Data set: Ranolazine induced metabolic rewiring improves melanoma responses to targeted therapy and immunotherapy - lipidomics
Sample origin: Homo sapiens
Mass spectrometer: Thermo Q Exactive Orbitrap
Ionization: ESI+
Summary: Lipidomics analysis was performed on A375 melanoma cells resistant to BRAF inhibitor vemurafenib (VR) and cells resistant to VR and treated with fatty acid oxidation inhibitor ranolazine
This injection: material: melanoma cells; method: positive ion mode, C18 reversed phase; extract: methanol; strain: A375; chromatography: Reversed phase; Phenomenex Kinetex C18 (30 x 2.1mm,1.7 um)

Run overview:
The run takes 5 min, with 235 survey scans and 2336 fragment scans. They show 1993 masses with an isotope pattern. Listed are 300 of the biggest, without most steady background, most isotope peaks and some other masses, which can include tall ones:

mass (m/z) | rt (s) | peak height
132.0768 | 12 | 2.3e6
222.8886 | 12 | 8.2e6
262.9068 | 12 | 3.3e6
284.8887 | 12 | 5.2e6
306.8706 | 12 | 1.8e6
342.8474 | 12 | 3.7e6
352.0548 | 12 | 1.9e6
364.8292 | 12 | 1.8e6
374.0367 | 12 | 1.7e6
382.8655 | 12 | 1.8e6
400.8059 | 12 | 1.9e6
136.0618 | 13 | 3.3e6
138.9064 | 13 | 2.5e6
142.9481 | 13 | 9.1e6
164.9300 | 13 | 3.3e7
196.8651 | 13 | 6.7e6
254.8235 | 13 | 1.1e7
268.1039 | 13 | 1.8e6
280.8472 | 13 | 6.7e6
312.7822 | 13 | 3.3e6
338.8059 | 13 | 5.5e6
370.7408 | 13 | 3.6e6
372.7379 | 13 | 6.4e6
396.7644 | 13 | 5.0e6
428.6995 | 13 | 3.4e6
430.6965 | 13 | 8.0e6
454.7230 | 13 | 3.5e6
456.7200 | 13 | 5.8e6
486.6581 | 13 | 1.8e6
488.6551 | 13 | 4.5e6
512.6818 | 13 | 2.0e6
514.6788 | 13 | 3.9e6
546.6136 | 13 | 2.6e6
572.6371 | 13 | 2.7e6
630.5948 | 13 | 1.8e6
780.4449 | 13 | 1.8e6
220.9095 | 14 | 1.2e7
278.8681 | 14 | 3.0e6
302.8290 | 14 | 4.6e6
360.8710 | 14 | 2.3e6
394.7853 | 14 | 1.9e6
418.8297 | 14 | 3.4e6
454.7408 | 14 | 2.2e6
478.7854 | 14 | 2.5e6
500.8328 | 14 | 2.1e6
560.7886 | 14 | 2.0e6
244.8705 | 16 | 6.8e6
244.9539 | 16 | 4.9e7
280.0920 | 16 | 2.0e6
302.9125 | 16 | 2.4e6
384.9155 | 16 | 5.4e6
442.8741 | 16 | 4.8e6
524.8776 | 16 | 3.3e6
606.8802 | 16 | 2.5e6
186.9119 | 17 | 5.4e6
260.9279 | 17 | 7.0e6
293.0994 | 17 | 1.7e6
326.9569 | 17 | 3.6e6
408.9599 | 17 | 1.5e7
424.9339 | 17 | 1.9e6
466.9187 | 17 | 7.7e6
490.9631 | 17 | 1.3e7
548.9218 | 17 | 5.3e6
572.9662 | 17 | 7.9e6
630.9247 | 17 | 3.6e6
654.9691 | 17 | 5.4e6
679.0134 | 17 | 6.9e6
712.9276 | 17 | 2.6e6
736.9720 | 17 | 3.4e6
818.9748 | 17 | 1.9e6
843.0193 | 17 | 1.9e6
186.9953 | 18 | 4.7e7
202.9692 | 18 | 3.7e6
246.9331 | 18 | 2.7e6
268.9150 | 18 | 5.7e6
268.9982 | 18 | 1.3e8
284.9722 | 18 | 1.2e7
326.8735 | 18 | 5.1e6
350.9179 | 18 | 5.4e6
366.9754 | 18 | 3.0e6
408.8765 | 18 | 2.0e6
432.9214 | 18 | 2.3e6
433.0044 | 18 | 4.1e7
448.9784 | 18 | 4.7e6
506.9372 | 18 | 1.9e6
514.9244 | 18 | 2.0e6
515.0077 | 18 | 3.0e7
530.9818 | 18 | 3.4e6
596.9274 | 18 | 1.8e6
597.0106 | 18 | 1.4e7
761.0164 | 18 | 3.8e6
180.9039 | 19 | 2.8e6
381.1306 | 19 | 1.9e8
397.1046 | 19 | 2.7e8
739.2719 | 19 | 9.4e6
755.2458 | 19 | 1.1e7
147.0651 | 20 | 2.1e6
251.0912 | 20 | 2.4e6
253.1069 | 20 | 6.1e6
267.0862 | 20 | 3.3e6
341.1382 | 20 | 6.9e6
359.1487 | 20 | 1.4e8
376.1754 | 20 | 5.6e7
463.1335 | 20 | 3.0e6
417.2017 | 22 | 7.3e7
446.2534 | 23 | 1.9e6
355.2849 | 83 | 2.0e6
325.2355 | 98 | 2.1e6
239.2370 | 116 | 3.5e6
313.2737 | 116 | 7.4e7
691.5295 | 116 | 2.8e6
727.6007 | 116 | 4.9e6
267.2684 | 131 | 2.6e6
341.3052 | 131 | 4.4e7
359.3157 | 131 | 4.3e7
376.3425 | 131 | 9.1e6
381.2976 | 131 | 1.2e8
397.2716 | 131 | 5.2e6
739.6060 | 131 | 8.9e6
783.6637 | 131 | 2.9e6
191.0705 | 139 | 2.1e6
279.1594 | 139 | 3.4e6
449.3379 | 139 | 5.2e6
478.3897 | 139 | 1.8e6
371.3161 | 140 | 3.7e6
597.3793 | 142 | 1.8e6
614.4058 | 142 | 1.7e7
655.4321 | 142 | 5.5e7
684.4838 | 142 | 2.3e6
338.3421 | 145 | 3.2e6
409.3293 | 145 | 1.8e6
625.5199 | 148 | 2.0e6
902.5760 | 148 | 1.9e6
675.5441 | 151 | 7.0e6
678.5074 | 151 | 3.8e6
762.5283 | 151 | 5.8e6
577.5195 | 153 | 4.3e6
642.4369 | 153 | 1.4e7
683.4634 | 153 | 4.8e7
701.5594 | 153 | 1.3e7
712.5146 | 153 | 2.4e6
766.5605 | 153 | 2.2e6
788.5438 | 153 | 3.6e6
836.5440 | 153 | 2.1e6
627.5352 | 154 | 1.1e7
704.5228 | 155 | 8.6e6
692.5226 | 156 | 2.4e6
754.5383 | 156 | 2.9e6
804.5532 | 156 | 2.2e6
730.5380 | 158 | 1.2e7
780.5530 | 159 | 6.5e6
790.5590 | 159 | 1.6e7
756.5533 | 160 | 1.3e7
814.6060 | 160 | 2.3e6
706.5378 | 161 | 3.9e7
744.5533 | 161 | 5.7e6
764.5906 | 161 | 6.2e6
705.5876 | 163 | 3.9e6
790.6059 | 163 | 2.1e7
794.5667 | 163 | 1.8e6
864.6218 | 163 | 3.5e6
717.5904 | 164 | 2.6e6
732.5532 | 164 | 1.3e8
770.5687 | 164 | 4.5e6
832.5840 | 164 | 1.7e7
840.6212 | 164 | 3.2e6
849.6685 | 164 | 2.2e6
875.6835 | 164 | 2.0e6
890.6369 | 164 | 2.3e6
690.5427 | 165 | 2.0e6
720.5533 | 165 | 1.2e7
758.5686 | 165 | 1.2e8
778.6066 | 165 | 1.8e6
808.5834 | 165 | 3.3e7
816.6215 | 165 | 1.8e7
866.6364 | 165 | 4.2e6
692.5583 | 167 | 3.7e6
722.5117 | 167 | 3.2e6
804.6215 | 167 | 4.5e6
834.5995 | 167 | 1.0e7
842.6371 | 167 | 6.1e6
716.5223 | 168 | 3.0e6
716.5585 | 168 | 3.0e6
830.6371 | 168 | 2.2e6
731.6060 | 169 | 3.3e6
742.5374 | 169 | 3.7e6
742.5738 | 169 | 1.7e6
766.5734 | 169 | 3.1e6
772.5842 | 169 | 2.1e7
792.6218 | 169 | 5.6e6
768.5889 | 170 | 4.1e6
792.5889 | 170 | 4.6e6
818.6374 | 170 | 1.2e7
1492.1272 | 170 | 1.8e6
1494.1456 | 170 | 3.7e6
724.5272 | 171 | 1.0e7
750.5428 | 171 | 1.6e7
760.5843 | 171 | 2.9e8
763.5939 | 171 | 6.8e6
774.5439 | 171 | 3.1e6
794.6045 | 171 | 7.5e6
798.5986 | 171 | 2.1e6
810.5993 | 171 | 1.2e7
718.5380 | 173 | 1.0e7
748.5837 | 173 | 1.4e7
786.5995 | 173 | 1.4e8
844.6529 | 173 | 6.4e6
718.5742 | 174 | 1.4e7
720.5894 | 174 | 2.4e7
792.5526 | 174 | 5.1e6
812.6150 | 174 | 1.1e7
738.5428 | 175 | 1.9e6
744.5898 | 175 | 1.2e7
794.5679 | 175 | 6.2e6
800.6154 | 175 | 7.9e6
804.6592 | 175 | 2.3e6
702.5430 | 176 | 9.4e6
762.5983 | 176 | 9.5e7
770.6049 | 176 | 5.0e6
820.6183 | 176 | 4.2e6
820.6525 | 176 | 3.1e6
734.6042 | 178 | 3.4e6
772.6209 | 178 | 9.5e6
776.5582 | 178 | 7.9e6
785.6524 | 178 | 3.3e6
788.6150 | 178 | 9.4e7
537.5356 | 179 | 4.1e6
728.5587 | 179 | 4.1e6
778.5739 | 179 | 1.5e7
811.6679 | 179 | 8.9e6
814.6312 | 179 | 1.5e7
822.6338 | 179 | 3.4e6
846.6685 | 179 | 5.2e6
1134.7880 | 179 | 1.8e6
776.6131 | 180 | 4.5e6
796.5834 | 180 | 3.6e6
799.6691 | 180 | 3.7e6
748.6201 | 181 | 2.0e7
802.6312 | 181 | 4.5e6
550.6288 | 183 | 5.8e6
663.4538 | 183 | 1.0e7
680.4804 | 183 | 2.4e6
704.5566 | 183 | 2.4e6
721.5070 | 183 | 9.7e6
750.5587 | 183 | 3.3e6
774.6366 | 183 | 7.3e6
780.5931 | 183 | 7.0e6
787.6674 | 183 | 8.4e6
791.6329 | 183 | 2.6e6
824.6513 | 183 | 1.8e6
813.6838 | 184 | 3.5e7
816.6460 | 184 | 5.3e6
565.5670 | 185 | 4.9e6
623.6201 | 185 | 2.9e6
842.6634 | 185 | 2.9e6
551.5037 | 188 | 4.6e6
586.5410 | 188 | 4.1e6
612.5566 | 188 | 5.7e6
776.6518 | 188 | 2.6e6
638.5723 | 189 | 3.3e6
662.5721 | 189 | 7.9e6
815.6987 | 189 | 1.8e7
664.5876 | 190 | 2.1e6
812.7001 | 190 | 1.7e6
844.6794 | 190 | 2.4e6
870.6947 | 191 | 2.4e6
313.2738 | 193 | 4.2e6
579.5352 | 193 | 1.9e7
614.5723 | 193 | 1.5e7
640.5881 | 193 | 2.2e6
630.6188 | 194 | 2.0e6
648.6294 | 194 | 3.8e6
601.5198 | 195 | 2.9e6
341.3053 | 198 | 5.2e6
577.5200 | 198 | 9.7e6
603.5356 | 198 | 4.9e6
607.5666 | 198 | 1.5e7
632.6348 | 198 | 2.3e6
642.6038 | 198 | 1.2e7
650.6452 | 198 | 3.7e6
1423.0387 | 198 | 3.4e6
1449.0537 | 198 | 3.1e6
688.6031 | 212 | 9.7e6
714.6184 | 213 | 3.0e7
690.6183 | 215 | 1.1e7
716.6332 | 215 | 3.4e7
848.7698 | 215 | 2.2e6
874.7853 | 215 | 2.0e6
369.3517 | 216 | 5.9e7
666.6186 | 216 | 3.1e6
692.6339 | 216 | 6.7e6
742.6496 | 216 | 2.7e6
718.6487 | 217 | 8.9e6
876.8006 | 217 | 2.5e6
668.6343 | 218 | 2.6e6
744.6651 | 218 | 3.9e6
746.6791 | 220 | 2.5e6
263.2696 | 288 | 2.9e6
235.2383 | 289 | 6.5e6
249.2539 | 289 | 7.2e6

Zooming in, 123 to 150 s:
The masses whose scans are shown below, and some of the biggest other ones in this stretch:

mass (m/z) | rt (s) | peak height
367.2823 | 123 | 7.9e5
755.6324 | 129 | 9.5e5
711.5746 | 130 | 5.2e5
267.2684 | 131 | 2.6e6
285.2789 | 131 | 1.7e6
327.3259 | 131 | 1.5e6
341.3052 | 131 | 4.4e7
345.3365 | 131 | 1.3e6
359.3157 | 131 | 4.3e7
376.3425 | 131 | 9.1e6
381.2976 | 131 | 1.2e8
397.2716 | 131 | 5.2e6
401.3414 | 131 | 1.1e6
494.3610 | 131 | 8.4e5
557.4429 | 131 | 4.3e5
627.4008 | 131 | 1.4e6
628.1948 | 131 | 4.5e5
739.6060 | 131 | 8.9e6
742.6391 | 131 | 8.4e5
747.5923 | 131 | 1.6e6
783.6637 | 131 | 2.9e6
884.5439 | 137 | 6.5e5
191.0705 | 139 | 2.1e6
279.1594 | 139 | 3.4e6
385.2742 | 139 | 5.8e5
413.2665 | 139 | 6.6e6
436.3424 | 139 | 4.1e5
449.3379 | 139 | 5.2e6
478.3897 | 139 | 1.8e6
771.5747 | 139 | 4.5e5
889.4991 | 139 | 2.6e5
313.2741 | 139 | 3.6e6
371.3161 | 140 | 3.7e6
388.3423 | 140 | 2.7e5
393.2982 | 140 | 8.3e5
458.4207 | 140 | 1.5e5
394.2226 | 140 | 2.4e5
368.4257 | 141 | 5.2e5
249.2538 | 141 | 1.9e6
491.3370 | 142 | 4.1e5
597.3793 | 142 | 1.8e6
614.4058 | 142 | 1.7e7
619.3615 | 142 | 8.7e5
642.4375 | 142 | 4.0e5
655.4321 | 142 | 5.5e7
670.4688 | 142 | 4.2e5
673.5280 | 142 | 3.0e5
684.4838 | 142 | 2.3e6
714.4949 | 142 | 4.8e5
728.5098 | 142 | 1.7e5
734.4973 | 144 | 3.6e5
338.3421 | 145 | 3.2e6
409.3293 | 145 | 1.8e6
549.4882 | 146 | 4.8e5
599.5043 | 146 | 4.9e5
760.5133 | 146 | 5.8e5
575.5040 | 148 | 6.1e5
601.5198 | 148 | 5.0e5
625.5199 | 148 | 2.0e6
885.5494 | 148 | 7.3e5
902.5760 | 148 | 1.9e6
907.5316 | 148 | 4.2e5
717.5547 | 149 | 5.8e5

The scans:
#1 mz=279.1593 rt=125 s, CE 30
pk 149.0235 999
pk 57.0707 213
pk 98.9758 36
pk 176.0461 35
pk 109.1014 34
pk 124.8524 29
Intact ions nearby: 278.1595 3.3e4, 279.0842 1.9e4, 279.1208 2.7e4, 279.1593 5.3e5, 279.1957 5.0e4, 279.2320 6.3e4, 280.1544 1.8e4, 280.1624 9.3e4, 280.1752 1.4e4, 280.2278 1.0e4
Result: Tentatively MEHP, CCCCC(CC)COC(=O)c1ccccc1C(=O)O (C16H22O4, [M+H]+). (p = 0.54).
Structure candidates for C16H22O4 [M+H]+, most likely first: MEHP, CCCCC(CC)COC(=O)c1ccccc1C(=O)O 0.54; Dibutyl phthalate, CCCCOC(=O)c1ccccc1C(=O)OCCCC 0.08; Octyl hydrogen phthalate, CCCCCCCCOC(=O)c1ccccc1C(=O)O 0.06; Diisobutyl phthalate, CC(C)COC(=O)c1ccccc1C(=O)OCC(C)C 0.04; something else 0.28
Annotated peaks: m/z 149.0235 C8H5O3+; m/z 57.0707 C4H9+

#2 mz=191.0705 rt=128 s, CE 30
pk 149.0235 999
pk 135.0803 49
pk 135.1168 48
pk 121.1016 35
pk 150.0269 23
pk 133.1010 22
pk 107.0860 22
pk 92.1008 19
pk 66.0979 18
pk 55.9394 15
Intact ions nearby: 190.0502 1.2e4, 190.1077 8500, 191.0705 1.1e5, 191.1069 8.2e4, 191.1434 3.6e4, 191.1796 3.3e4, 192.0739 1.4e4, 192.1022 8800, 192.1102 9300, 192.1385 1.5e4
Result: The ion is C11H11O3+. A better scan would help confirm this. (p = 0.97) The spectrum may be mixed.
Structure candidates for C11H12O4 [M+H-H2O]+, most likely first: 2-propoxycarbonylbenzoic acid, CCCOC(=O)c1ccccc1C(=O)O 0.36; something else 0.64
Annotated peaks: m/z 149.0235 C8H5O3+ (C3H6 lost); m/z 135.0803 C9H11O+ (C2O2 lost)

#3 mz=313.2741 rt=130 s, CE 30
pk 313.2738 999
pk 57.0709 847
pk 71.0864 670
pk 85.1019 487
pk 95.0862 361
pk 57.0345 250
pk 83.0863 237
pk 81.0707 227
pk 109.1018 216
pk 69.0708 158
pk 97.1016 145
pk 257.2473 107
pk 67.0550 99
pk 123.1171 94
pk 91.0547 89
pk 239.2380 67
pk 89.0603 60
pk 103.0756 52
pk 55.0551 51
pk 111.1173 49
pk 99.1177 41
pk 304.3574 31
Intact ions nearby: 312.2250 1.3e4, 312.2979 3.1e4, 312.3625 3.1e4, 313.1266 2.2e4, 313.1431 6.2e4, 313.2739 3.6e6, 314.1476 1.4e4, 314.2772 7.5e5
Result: Likely the lipid MG 16:0 (C19H38O4, [M+H-H2O]+). (p = 0.84).
Annotated peaks: m/z 313.2738 C19H37O3+ (precursor); m/z 239.2380 C16H31O+ (C3H6O2 lost); m/z 123.1171 C9H15+; m/z 111.1173 C8H15+; m/z 109.1018 C8H13+; m/z 103.0756 C5H11O2+; m/z 99.1177 C7H15+; m/z 97.1016 C7H13+; m/z 95.0862 C7H11+; m/z 91.0547 C7H7+; m/z 85.1019 C6H13+; m/z 83.0863 C6H11+; m/z 81.0707 C6H9+; m/z 71.0864 C5H11+; m/z 69.0708 C5H9+; m/z 67.0550 C5H7+; m/z 57.0709 C4H9+; m/z 57.0345 C3H5O+; m/z 55.0551 C4H7+

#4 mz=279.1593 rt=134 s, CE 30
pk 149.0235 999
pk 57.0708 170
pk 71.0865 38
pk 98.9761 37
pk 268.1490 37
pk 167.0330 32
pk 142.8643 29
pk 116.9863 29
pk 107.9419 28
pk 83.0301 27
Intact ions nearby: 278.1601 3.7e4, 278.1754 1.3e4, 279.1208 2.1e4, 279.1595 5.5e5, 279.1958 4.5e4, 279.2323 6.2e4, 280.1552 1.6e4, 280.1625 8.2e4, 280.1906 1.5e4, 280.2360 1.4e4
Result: Tentatively MEHP, CCCCC(CC)COC(=O)c1ccccc1C(=O)O (C16H22O4, [M+H]+). (p = 0.54).
Structure candidates for C16H22O4 [M+H]+, most likely first: MEHP, CCCCC(CC)COC(=O)c1ccccc1C(=O)O 0.54; Dibutyl phthalate, CCCCOC(=O)c1ccccc1C(=O)OCCCC 0.08; Octyl hydrogen phthalate, CCCCCCCCOC(=O)c1ccccc1C(=O)O 0.06; Diisobutyl phthalate, CC(C)COC(=O)c1ccccc1C(=O)OCC(C)C 0.04; something else 0.28
Annotated peaks: m/z 149.0235 C8H5O3+; m/z 57.0708 C4H9+

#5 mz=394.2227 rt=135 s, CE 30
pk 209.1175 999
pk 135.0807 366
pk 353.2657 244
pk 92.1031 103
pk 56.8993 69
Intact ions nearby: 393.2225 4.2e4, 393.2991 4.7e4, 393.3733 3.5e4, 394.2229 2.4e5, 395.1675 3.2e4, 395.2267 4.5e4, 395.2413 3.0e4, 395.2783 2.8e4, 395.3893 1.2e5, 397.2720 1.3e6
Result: [M+NH4]+ of C21H28O6, probably Bisphenol A bis(2,3-dihydroxypropyl) ether, CC(C)(c1ccc(OCC(O)CO)cc1)c1ccc(OCC(O)CO)cc1. (p = 0.85).
Structure candidates for C21H28O6 [M+NH4]+, most likely first: Bisphenol A bis(2,3-dihydroxypropyl) ether, CC(C)(c1ccc(OCC(O)CO)cc1)c1ccc(OCC(O)CO)cc1 0.85; something else 0.15
Annotated peaks: m/z 209.1175 C12H17O3+ (piece *C(C)(C)c1ccc(OCC(O)CO)cc1); m/z 135.0807 C9H11O+

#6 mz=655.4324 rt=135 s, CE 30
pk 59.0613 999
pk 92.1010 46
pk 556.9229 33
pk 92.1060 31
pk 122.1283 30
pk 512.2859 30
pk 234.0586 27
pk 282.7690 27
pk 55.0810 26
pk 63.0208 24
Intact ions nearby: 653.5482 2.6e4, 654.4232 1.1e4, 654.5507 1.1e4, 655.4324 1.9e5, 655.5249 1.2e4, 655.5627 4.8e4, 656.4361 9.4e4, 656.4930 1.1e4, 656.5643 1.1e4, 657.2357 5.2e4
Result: Best ion formula, uncertain: C34H65NaO8P+. Another ion of the same compound would help confirm this. Some main peaks are unassigned, so the spectrum may be mixed.

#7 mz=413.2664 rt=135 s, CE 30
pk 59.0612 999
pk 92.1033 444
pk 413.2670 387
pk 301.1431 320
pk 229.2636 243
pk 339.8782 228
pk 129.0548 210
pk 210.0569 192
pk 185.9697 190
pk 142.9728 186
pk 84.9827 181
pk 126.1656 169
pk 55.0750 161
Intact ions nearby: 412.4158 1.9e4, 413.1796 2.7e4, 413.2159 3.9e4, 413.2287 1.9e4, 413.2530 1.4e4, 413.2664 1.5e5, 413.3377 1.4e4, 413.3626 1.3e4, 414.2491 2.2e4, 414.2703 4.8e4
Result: The ion is C24H38NaO4+. A better scan would help confirm this. Some main peaks are unassigned, so the spectrum may be mixed. The spectrum may be mixed.

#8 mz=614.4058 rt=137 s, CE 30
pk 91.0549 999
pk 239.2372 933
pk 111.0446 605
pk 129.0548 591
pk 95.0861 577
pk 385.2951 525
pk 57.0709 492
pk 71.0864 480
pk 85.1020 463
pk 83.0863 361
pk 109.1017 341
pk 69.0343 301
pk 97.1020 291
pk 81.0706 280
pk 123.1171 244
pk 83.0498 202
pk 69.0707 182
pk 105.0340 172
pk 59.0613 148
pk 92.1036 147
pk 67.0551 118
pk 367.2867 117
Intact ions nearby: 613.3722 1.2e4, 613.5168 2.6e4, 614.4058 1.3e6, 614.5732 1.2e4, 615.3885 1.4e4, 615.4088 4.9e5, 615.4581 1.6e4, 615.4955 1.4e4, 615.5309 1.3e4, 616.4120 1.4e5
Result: Ion C36H56NO7+, likely [M+NH4]+ of C36H52O7; structure open. (p = 0.81).
Structure candidates for C36H52O7 [M+NH4]+, most likely first: CCCCCCCCCCCCCCCC(=O)OCC(O)C1OC(c2ccccc2)OC2COC(c3ccccc3)OC21 0.14; CCCCCCCCCCCCCCCC(=O)OC1COC(c2ccccc2)OC1C1OC(c2ccccc2)OCC1O (in silico) 0.04; something else 0.82
Annotated peaks: m/z 367.2867 C22H39O4+; m/z 129.0548 C6H9O3+; m/z 123.1171 C9H15+; m/z 111.0446 C6H7O2+; m/z 109.1017 C8H13+; m/z 105.0340 C7H5O+; m/z 97.1020 C7H13+; m/z 95.0861 C7H11+; m/z 91.0549 C7H7+; m/z 85.1020 C6H13+; m/z 83.0863 C6H11+; m/z 83.0498 C5H7O+; m/z 81.0706 C6H9+; m/z 71.0864 C5H11+; m/z 69.0707 C5H9+; m/z 69.0343 C4H5O+; m/z 67.0551 C5H7+; m/z 57.0709 C4H9+

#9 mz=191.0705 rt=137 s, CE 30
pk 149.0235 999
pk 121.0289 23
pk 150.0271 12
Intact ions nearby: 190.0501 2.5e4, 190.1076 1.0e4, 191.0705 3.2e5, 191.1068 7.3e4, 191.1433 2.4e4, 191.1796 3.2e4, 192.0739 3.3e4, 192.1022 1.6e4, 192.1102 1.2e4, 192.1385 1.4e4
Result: The ion is C11H11O3+. (p = 0.99).
Structure candidates for C11H12O4 [M+H-H2O]+, most likely first: 2-propoxycarbonylbenzoic acid, CCCOC(=O)c1ccccc1C(=O)O 0.40; something else 0.60
Annotated peaks: m/z 149.0235 C8H5O3+ (C3H6 lost)

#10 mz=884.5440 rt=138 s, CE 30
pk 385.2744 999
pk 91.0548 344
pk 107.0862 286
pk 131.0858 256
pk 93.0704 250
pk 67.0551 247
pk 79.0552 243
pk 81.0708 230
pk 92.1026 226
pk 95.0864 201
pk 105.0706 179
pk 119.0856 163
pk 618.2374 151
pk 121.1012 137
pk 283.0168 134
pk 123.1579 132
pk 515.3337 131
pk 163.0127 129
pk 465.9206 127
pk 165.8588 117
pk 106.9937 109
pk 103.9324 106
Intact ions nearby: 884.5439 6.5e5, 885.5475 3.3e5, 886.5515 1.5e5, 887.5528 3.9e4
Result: Best ion formula, uncertain: C50H79NO10P+. (p = 0.76).
Annotated peaks: m/z 385.2744 C18H42O6P+; m/z 283.0168 C15H8O4P+; m/z 131.0858 C10H11+; m/z 121.1012 C9H13+; m/z 119.0856 C9H11+; m/z 107.0862 C8H11+; m/z 105.0706 C8H9+; m/z 95.0864 C7H11+; m/z 93.0704 C7H9+; m/z 91.0548 C7H7+; m/z 81.0708 C6H9+; m/z 79.0552 C6H7+; m/z 67.0551 C5H7+

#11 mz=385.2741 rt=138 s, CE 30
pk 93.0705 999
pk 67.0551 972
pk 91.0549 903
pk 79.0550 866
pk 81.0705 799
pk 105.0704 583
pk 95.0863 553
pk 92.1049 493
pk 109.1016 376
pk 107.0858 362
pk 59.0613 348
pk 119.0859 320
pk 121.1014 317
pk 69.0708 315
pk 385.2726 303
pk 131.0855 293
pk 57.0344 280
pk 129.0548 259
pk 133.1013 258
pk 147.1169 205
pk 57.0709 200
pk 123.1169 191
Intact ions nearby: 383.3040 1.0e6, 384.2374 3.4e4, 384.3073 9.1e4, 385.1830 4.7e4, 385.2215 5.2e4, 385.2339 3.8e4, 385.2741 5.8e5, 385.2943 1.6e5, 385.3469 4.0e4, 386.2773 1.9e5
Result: Appears at about the same time as scan 10, whose fragments include this mass, so it may be a piece broken off in the ion source. From this scan alone: The ion is C25H37O3+. (p = 0.99).
Annotated peaks: m/z 385.2726 C25H37O3+ (precursor); m/z 147.1169 C11H15+; m/z 133.1013 C10H13+; m/z 131.0855 C10H11+; m/z 129.0548 C6H9O3+; m/z 123.1169 C9H15+; m/z 121.1014 C9H13+; m/z 119.0859 C9H11+; m/z 109.1016 C8H13+; m/z 107.0858 C8H11+; m/z 105.0704 C8H9+; m/z 95.0863 C7H11+; m/z 93.0705 C7H9+; m/z 91.0549 C7H7+; m/z 81.0705 C6H9+; m/z 79.0550 C6H7+; m/z 69.0708 C5H9+; m/z 67.0551 C5H7+; m/z 57.0709 C4H9+; m/z 57.0344 C3H5O+

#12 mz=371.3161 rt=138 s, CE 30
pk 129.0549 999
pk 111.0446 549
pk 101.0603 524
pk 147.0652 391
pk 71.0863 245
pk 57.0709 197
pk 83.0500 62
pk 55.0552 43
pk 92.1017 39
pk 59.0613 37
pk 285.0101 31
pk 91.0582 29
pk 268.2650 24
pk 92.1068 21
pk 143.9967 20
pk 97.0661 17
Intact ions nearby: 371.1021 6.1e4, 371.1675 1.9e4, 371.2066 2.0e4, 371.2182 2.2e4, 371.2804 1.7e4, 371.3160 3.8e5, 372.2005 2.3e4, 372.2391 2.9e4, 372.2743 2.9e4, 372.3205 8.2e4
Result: C22H42O4, seen as [M+H]+. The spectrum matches Di(2-ethylhexyl) adipate, CCCCC(CC)COC(=O)CCCCC(=O)OCC(CC)CCCC (MSI level 2).
Annotated peaks: m/z 147.0652 C6H11O4+; m/z 129.0549 C6H9O3+; m/z 111.0446 C6H7O2+; m/z 101.0603 C5H9O2+; m/z 83.0500 C5H7O+; m/z 71.0863 C5H11+; m/z 57.0709 C4H9+ (piece *CCCC); m/z 55.0552 C4H7+

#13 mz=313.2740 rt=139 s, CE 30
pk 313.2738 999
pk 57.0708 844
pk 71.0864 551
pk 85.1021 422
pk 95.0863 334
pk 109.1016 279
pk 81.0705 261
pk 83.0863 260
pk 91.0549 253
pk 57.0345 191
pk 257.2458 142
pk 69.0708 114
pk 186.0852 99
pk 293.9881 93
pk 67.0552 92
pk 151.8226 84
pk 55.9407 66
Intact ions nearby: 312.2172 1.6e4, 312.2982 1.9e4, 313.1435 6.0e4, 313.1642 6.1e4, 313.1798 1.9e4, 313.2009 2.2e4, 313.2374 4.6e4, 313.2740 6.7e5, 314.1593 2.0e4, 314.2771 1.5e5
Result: The ion is C19H37O3+. May be an in-source fragment. (p = 1.00).
Annotated peaks: m/z 313.2738 C19H37O3+ (precursor); m/z 109.1016 C8H13+; m/z 95.0863 C7H11+; m/z 91.0549 C7H7+; m/z 85.1021 C6H13+; m/z 83.0863 C6H11+; m/z 81.0705 C6H9+; m/z 71.0864 C5H11+; m/z 69.0708 C5H9+; m/z 67.0552 C5H7+; m/z 57.0708 C4H9+; m/z 57.0345 C3H5O+

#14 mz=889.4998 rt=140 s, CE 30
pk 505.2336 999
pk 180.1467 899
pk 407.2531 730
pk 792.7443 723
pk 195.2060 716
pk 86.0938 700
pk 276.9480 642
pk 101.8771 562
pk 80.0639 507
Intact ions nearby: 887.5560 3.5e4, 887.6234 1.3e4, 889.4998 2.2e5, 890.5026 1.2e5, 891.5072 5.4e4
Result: Best ion formula, uncertain: C50H75NaO10P+. Another ion of the same compound would help confirm this. Some main peaks are unassigned, so the spectrum may be mixed.

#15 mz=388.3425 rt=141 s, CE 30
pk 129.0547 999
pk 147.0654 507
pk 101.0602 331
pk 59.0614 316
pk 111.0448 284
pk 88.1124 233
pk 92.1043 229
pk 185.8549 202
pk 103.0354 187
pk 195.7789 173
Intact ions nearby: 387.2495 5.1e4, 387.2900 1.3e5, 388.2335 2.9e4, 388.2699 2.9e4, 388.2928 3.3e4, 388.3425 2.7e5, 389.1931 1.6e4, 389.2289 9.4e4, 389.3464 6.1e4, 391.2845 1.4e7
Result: Comes out with scan 12, and the two masses fit one molecule, C22H42O4, as [M+H]+ there and [M+NH4]+ here. So this ion is probably C22H46NO4+.
Annotated peaks: m/z 147.0654 C6H11O4+; m/z 129.0547 C6H9O3+; m/z 111.0448 C6H7O2+; m/z 101.0602 C5H9O2+

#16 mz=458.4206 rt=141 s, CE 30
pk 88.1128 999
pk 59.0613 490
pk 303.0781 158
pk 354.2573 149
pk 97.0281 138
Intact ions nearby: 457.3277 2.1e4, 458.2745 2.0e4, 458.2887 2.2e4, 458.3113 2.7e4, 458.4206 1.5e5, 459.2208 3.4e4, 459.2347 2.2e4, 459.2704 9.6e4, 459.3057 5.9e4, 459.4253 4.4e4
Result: Best ion formula, uncertain: C27H56NO4+. (p = 0.52).
Annotated peaks: m/z 97.0281 C5H5O2+; m/z 88.1128 C5H14N+

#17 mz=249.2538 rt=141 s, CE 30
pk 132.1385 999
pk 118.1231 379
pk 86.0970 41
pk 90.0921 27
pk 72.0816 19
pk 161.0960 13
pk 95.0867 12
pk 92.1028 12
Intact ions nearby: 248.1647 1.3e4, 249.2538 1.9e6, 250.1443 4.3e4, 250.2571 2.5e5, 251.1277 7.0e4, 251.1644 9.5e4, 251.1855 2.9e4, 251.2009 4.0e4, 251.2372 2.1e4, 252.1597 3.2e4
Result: By mass alone: 132.1385 C7H18NO+, 118.1231 C6H16NO+. Formula: undetermined. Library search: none.

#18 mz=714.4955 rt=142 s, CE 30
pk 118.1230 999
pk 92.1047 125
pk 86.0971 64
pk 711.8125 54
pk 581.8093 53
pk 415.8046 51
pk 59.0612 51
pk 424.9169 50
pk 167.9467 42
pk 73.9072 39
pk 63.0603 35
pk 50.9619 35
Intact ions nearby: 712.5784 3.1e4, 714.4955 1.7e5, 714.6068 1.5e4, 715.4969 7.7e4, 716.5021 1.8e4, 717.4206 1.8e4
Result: By mass alone: 118.1230 C6H16NO+, 86.0971 C5H12N+, 59.0612 C2H7N2+. Formula: undetermined. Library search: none.

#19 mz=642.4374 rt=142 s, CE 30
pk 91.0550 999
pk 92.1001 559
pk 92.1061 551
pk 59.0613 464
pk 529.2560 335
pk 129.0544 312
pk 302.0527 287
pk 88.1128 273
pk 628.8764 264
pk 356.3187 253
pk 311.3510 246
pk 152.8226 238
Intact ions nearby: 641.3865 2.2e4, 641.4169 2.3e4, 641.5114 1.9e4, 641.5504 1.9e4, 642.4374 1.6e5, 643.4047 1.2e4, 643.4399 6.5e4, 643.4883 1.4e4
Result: The ion is C38H60NO7+. A better scan would help confirm this. Some main peaks are unassigned, so the spectrum may be mixed.

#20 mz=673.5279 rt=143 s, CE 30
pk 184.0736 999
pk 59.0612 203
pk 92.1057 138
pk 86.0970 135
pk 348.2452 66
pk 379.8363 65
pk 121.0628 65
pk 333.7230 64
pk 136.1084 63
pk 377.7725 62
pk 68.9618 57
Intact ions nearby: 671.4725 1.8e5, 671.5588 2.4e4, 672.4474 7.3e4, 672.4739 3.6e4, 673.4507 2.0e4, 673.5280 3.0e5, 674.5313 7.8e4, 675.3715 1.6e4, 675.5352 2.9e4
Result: SM 32:2;O2, C37H73N2O6P, [M+H]+; sphingomyelin by its class-specific fragments.
Annotated peaks: m/z 184.0736 C5H15NO4P+; m/z 86.0970 C5H12N+; m/z 59.0612 C2H7N2+

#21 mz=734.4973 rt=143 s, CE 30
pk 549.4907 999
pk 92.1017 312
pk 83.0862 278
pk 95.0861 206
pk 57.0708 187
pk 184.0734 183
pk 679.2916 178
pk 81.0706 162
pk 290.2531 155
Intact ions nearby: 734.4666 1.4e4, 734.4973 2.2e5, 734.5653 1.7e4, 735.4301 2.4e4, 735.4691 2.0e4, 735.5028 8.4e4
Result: [M+H]+ of PS 32:1, C38H72NO10P (rule-based lipid annotation).
Annotated peaks: m/z 549.4907 C35H65O4+; m/z 95.0861 C7H11+; m/z 83.0862 C6H11+; m/z 81.0706 C6H9+; m/z 57.0708 C4H9+

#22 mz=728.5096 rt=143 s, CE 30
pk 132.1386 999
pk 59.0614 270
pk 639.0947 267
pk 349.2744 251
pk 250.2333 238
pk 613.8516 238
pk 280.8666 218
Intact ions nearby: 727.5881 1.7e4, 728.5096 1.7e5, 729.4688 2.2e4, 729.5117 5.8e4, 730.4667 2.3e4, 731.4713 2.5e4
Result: By mass alone: 132.1386 C7H18NO+. Formula candidates: C43H70NO8+, score 0.12. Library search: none.

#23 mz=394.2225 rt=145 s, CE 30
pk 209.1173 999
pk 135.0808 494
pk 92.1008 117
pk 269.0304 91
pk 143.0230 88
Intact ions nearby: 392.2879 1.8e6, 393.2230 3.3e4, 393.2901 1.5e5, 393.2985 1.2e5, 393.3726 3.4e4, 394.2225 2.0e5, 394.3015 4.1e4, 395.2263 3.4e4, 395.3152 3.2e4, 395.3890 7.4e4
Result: The ion is C21H32NO6+. A better scan would help confirm this.

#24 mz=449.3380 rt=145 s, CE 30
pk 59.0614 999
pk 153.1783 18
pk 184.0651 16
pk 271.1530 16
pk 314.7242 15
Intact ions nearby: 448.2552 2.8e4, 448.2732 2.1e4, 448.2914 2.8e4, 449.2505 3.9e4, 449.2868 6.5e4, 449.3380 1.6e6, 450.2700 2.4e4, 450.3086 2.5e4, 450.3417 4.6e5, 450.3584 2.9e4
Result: By mass alone: 59.0614 C2H7N2+. Formula candidates: C26H45N2O4+, score 0.75. The first would be C26H44N2O4 as [M+H]+. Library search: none.

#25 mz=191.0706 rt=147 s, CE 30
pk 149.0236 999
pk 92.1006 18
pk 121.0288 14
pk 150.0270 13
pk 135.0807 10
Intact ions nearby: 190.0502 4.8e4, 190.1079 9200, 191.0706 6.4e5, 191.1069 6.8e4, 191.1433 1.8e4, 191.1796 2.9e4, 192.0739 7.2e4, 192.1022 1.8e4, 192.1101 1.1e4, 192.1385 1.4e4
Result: The ion is C11H11O3+. (p = 0.99).
Annotated peaks: m/z 149.0236 C8H5O3+ (C3H6 lost)

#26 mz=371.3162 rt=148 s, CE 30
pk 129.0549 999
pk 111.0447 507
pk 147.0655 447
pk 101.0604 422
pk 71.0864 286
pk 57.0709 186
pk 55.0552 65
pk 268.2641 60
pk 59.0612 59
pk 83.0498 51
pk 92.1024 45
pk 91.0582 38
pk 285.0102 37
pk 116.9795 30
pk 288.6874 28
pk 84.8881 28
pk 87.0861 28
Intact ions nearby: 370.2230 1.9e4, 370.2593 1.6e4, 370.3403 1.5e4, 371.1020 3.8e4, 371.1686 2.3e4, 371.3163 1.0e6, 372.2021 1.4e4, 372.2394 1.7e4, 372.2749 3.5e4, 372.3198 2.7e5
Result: Di(2-ethylhexyl) adipate, C22H42O4, [M+H]+, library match (level 2). SMILES CCCCC(CC)COC(=O)CCCCC(=O)OCC(CC)CCCC.
Annotated peaks: m/z 147.0655 C6H11O4+; m/z 129.0549 C6H9O3+; m/z 111.0447 C6H7O2+; m/z 101.0604 C5H9O2+; m/z 83.0498 C5H7O+; m/z 71.0864 C5H11+; m/z 57.0709 C4H9+ (piece *CCCC); m/z 55.0552 C4H7+

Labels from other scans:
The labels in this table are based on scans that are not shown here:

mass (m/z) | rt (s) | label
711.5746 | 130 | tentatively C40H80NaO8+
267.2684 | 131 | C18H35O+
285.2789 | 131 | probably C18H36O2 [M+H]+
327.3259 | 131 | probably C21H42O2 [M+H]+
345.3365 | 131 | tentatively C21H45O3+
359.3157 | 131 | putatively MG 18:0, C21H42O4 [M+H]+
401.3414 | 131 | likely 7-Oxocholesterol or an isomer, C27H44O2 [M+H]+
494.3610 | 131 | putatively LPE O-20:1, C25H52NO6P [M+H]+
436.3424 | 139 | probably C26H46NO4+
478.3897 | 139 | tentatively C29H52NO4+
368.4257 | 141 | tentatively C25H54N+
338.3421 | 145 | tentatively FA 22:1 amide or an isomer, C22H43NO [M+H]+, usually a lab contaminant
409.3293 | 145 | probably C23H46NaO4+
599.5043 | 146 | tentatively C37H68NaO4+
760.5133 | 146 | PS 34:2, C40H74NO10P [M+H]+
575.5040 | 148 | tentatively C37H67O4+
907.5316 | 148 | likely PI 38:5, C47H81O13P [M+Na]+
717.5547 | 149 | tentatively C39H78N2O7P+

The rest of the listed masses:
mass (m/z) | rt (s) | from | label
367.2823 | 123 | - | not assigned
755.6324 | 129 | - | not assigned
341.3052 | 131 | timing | probably [M+H-H2O]+ of the molecule that gives 359.3157 (putatively MG 18:0)
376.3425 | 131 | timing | probably [M+NH4]+ of the molecule that gives 359.3157 (putatively MG 18:0)
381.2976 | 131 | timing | probably [M+Na]+ of the molecule that gives 359.3157 (putatively MG 18:0)
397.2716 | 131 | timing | probably [M+K]+ of the molecule that gives 359.3157 (putatively MG 18:0)
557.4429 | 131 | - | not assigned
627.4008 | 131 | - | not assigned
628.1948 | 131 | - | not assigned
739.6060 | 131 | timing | probably [2M+Na]+ of the molecule that gives 359.3157 (putatively MG 18:0)
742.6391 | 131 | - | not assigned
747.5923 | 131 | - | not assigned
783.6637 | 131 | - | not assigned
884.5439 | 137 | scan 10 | tentatively C50H79NO10P+
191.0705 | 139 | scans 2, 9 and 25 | probably C11H11O3+ (the spectrum may be mixed)
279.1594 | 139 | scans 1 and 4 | tentatively MEHP, C16H22O4 [M+H]+, usually a lab contaminant
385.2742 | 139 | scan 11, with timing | C25H37O3+, probably an in-source fragment of the molecule that gives 884.5439 (tentatively C50H79NO10P+)
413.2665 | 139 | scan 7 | probably C24H38NaO4+ (the spectrum may be mixed)
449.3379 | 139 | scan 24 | not assigned
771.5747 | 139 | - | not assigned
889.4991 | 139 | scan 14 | tentatively C50H75NaO10P+ (the spectrum may be mixed)
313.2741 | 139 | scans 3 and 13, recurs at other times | likely MG 16:0, C19H38O4 [M+H-H2O]+ (perhaps background, or a peak's tail)
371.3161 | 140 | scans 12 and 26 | putatively Di(2-ethylhexyl) adipate, C22H42O4 [M+H]+, usually a lab contaminant
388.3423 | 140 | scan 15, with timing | probably [M+NH4]+ of the molecule that gives 371.3161 (putatively Di(2-ethylhexyl) adipate), usually a lab contaminant
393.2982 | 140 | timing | probably [M+Na]+ of the molecule that gives 371.3161 (putatively Di(2-ethylhexyl) adipate), usually a lab contaminant
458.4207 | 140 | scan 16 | tentatively C27H56NO4+
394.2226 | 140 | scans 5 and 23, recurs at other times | likely Bisphenol A bis(2,3-dihydroxypropyl) ether, C21H28O6 [M+NH4]+, usually a lab contaminant (perhaps background, or a peak's tail)
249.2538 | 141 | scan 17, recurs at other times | not assigned (perhaps background, or a peak's tail)
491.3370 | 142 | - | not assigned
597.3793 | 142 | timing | probably [M+H]+ of the molecule that gives 614.4058 (C36H52O7)
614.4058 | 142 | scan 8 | probably C36H52O7 [M+NH4]+
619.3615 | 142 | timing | probably [M+Na]+ of the molecule that gives 614.4058 (C36H52O7)
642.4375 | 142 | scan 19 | probably C38H60NO7+ (the spectrum may be mixed)
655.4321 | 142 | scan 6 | tentatively C34H65NaO8P+ (the spectrum may be mixed)
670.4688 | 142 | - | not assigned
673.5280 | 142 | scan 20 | SM 32:2;O2, C37H73N2O6P [M+H]+
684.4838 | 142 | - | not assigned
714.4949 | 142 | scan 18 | not assigned
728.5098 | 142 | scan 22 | not assigned
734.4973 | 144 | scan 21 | PS 32:1, C38H72NO10P [M+H]+
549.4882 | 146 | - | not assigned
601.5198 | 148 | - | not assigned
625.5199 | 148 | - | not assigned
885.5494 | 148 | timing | probably [M+H]+ of the molecule that gives 907.5316 (likely PI 38:5)
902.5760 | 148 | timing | probably [M+NH4]+ of the molecule that gives 907.5316 (likely PI 38:5)

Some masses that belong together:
- At 131 s, 6 masses probably come from one molecule, putatively MG 18:0 (C21H42O4): 359.3157 [M+H]+, 381.2976 [M+Na]+, 376.3425 [M+NH4]+, 397.2716 [M+K]+, 341.3052 [M+H-H2O]+ and 739.6060 [2M+Na]+.
- At 140 s, 3 masses probably come from one molecule, putatively Di(2-ethylhexyl) adipate (C22H42O4), usually a lab contaminant: 371.3161 [M+H]+, 393.2982 [M+Na]+ and 388.3423 [M+NH4]+.
- At 142 s, 3 masses probably come from one molecule, C36H52O7: 614.4058 [M+NH4]+, 597.3793 [M+H]+ and 619.3615 [M+Na]+.
- At 148 s, 3 masses probably come from one molecule, likely PI 38:5 (C47H81O13P): 907.5316 [M+Na]+, 885.5494 [M+H]+ and 902.5760 [M+NH4]+.